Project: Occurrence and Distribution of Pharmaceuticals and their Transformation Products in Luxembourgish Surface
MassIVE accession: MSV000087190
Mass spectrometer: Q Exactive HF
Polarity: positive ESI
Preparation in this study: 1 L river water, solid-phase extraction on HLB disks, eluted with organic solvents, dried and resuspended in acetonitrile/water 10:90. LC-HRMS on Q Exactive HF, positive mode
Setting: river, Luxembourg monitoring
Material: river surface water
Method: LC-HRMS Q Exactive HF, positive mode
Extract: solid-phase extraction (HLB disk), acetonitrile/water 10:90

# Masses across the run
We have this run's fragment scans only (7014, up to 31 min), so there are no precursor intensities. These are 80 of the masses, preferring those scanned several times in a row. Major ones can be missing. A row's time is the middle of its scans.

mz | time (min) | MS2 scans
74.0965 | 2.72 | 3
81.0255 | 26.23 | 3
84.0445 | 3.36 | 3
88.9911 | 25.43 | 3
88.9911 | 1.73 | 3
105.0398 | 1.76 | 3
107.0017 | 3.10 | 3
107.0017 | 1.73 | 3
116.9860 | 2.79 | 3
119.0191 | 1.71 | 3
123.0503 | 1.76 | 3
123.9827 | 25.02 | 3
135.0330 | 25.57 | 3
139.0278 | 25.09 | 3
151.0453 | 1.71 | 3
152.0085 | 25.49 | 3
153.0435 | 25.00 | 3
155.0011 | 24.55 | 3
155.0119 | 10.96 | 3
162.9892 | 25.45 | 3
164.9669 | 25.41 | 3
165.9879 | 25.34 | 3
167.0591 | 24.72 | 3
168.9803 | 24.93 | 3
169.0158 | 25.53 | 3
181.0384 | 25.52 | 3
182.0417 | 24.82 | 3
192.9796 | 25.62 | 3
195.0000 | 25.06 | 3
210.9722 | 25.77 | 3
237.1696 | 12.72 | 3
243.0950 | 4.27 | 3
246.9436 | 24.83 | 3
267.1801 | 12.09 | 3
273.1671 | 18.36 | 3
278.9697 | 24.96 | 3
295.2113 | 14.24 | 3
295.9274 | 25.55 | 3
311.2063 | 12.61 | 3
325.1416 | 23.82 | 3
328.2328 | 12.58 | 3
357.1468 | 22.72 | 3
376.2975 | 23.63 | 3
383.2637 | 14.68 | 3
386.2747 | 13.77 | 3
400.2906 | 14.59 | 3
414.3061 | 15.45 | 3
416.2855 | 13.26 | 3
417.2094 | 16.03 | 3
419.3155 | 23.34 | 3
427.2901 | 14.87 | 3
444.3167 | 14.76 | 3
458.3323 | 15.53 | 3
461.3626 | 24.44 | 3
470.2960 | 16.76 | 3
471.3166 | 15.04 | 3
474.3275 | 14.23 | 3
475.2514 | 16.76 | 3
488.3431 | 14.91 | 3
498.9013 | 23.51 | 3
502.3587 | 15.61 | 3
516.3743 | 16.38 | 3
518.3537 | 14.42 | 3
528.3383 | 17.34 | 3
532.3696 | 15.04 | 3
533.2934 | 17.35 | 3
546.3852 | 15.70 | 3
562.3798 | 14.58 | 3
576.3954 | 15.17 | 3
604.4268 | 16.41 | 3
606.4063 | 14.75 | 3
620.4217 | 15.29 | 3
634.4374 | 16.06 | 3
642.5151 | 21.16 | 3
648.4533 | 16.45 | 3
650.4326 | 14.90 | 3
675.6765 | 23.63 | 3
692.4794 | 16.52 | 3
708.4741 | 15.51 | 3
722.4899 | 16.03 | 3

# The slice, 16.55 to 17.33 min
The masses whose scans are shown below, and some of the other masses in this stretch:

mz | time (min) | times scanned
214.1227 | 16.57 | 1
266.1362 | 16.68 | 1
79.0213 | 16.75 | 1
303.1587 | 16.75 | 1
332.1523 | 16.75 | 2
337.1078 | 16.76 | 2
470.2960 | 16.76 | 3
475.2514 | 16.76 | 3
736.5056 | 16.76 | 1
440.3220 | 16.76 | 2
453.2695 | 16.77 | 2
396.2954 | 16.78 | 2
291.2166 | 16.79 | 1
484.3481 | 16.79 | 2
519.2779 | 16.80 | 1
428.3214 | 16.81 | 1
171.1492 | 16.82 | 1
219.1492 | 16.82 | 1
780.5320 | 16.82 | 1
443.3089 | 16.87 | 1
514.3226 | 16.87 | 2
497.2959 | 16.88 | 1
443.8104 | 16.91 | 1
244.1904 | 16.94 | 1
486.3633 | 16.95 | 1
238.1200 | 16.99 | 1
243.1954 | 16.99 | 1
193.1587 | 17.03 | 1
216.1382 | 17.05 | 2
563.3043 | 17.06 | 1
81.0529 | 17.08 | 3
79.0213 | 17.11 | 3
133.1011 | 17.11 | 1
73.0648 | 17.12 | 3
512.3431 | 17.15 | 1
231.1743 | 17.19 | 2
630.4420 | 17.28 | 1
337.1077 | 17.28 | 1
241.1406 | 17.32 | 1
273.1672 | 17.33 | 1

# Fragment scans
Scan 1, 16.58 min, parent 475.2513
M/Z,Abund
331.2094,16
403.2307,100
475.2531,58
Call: Peaks explained: 403.2307 C18H36NaO8+, 331.2094 C15H32NaO6+. Ion C21H40NaO10+, likely [M+Na]+ of C21H40O10; structure open. Confidence 0.84. Class: Carboxylic acids and derivatives.

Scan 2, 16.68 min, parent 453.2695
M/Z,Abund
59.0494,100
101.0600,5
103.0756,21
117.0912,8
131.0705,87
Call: Elutes with scan 1, and together they fit one molecule, C21H40O10, as [M+Na]+ there and [M+H]+ here. So this ion is probably C21H41O10+.

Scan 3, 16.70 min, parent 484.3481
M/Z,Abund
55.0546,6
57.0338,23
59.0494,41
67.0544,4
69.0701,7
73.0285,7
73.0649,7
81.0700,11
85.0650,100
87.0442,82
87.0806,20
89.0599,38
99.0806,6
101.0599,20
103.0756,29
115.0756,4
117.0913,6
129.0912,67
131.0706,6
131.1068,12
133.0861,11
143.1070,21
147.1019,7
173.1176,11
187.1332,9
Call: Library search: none. Formula candidates: C23H50NO9+, score 0.41. Low-mass fragments fit 129.0912 C7H13O2+, 89.0599 C4H9O2+, 87.0442 C4H7O2+, 85.0650 C5H9O+, 59.0494 C3H7O+.

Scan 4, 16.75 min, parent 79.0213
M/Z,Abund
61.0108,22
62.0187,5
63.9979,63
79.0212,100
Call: Best structure, with high confidence: Dimethyl sulfoxide, C[S+](C)[O-] (C2H6OS, [M+H]+). Confidence 0.90.
Structure candidates for C2H6OS [M+H]+, most likely first:
  Dimethyl sulfoxide, C[S+](C)[O-], p=90%
  not listed, p=10%

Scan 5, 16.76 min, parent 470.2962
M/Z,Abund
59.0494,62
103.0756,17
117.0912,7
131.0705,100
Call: Elutes with scan 1, and together they fit one molecule, C21H40O10, as [M+Na]+ there and [M+NH4]+ here. The ion is then C21H44NO10+.

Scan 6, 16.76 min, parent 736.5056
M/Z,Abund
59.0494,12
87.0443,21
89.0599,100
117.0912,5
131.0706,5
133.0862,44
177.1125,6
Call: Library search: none. Formula: undetermined. Low-mass fragments fit 133.0862 C6H13O3+, 117.0912 C6H13O2+, 89.0599 C4H9O2+, 87.0443 C4H7O2+, 59.0494 C3H7O+.

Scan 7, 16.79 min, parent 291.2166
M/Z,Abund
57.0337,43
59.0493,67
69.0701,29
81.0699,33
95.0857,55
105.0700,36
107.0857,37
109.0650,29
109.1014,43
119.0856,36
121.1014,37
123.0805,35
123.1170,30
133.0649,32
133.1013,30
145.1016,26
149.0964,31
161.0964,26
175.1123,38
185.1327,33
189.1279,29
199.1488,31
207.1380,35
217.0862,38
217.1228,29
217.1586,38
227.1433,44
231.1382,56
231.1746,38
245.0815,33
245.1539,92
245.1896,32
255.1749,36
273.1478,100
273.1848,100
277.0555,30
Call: Tentative composition C15H31O5+. This scan alone may not settle the call. Confidence 0.84.

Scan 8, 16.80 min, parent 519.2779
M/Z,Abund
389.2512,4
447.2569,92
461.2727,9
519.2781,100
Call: Assigned product ions: 461.2727 C21H42NaO9+, 447.2569 C20H40NaO9+. Tentative composition C23H44NaO11+. Confidence 0.79.

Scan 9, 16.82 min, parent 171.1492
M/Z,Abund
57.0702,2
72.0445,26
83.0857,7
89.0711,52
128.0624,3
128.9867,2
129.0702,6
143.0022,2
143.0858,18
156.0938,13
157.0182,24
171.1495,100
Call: Peaks explained: 89.0711 C3H9N2O+, 83.0857 C6H11+, 72.0445 C3H6NO+, 57.0702 C4H9+. [M+H]+ of C9H18N2O; a weak lead is 3-Cyclohexyl-1,1-dimethylurea, CN(C)C(=O)NC1CCCCC1 or something close to it. Confidence 0.50.
Structure candidates for C9H18N2O [M+H]+, most likely first:
  3-Cyclohexyl-1,1-dimethylurea, CN(C)C(=O)NC1CCCCC1, p=32%
  not listed, p=68%

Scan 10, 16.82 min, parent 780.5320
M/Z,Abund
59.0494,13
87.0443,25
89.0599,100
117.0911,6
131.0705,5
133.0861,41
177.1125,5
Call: Tentative composition C36H78NO16+. Confidence 0.65.

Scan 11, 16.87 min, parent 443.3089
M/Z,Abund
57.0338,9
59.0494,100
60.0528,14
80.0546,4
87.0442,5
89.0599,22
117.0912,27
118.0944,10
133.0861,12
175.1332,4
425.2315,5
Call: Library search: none. Formula: undetermined. Low-mass fragments fit 133.0861 C6H13O3+, 117.0912 C6H13O2+, 89.0599 C4H9O2+, 59.0494 C3H7O+, 57.0338 C3H5O+.

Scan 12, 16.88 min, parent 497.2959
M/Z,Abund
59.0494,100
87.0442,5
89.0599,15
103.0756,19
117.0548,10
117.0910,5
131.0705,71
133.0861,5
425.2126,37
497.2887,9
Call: Assigned product ions: 131.0705 C6H11O3+, 103.0756 C5H11O2+, 59.0494 C3H7O+. Ion C23H45O11+, likely [M+H]+ of C23H44O11; structure open. Confidence 0.73.
Structure candidates, most likely first:
  COCCOCCOCCOCCOCCOCCOCCOCCOCCOCCC(=O)OC as [M+H-H2O]+, p=10%
  C#COCCOCCOCCOCCOCCOCCOCCOCCOCCOCCOC as [M+H]+, p=4%
  not listed, p=86%

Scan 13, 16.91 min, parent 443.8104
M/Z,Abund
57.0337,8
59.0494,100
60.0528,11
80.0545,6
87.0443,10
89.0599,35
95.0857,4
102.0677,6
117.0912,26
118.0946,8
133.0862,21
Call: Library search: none. Formula: undetermined. Low-mass fragments fit 133.0862 C6H13O3+, 89.0599 C4H9O2+, 87.0443 C4H7O2+, 59.0494 C3H7O+, 57.0337 C3H5O+.

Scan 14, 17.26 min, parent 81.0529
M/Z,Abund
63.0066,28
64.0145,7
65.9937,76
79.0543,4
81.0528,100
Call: Tentative composition C5H6N+. The selected precursor is its M+1 isotope peak.

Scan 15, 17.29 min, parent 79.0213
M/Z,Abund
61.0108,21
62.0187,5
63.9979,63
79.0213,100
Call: Best structure, with high confidence: Dimethyl sulfoxide, C[S+](C)[O-] (C2H6OS, [M+H]+). Confidence 0.90.
Structure candidates for C2H6OS [M+H]+, most likely first:
  Dimethyl sulfoxide, C[S+](C)[O-], p=90%
  not listed, p=10%

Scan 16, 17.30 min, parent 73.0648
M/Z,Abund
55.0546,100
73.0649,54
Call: Ion C4H9O+, likely [M+H]+ of C4H8O; structure open. Confidence 0.95. Class: Organooxygen compounds.
Structure candidates for C4H8O [M+H]+, most likely first:
  Butanone, CCC(C)=O, p=47%
  2-methylpropanal, CC(C)C=O, p=11%
  not listed, p=42%

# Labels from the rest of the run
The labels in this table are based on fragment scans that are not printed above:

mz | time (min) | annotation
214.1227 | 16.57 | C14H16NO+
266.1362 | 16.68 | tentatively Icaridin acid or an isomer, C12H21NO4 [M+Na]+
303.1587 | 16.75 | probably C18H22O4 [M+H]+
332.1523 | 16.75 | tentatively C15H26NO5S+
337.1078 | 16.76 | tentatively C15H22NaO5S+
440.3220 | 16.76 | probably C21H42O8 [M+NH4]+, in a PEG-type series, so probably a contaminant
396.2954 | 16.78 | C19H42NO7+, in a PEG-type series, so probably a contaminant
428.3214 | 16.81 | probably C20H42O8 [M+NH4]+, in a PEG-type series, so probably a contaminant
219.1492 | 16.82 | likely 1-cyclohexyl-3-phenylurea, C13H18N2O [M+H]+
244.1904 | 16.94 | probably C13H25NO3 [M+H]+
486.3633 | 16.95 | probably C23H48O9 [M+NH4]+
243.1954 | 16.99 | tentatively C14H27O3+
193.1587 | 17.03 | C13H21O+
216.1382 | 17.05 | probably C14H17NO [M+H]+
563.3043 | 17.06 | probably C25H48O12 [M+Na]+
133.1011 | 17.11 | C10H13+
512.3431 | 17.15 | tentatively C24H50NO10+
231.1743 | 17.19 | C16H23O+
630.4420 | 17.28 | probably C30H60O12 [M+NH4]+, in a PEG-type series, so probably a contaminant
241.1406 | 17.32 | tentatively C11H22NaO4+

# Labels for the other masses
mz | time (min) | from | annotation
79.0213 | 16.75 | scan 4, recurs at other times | Dimethyl sulfoxide, C2H6OS [M+H]+, usually a lab contaminant (perhaps background, or a peak's tail)
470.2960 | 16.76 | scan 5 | probably C21H40O10 [M+NH4]+
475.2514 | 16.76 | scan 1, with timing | probably [M+Na]+ of the molecule that gives 470.2960 (C21H40O10)
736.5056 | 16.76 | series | likely a PEG-type polymer or detergent, one of a series with steps of C2H4O
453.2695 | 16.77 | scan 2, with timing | probably [M+H]+ of the molecule that gives 470.2960 (C21H40O10)
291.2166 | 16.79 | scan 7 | tentatively C15H31O5+
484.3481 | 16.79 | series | likely a PEG-type polymer or detergent, one of a series with steps of C2H4O
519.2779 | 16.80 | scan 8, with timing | probably [M+Na]+ of the molecule that gives 497.2959 (C23H44O11)
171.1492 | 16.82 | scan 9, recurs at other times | tentatively 3-Cyclohexyl-1,1-dimethylurea or an isomer, C9H18N2O [M+H]+ (perhaps background, or a peak's tail)
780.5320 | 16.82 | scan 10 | tentatively C36H78NO16+, in a PEG-type series, so probably a contaminant
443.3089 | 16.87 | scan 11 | not assigned
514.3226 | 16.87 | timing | probably [M+NH4]+ of the molecule that gives 497.2959 (C23H44O11)
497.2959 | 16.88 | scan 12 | probably C23H44O11 [M+H]+
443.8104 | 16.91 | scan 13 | not assigned
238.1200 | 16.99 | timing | probably [M+Na]+ of the molecule that gives 216.1382 (C14H17NO)
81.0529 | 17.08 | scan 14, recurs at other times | perhaps an isotope peak of C5H6N+ (perhaps background, or a peak's tail)
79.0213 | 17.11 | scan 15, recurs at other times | Dimethyl sulfoxide, C2H6OS [M+H]+, usually a lab contaminant (perhaps background, or a peak's tail)
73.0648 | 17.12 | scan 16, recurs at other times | probably C4H8O [M+H]+ (perhaps background, or a peak's tail)
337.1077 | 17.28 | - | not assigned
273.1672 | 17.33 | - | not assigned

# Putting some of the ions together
- At 16.76 min, 3 masses probably come from one molecule, C21H40O10: 470.2960 [M+NH4]+, 453.2695 [M+H]+ and 475.2514 [M+Na]+.
- At 16.88 min, 3 masses probably come from one molecule, C23H44O11: 497.2959 [M+H]+, 519.2779 [M+Na]+ and 514.3226 [M+NH4]+.
- At 17.05 min, 2 masses probably come from one molecule, C14H17NO: 216.1382 [M+H]+ and 238.1200 [M+Na]+.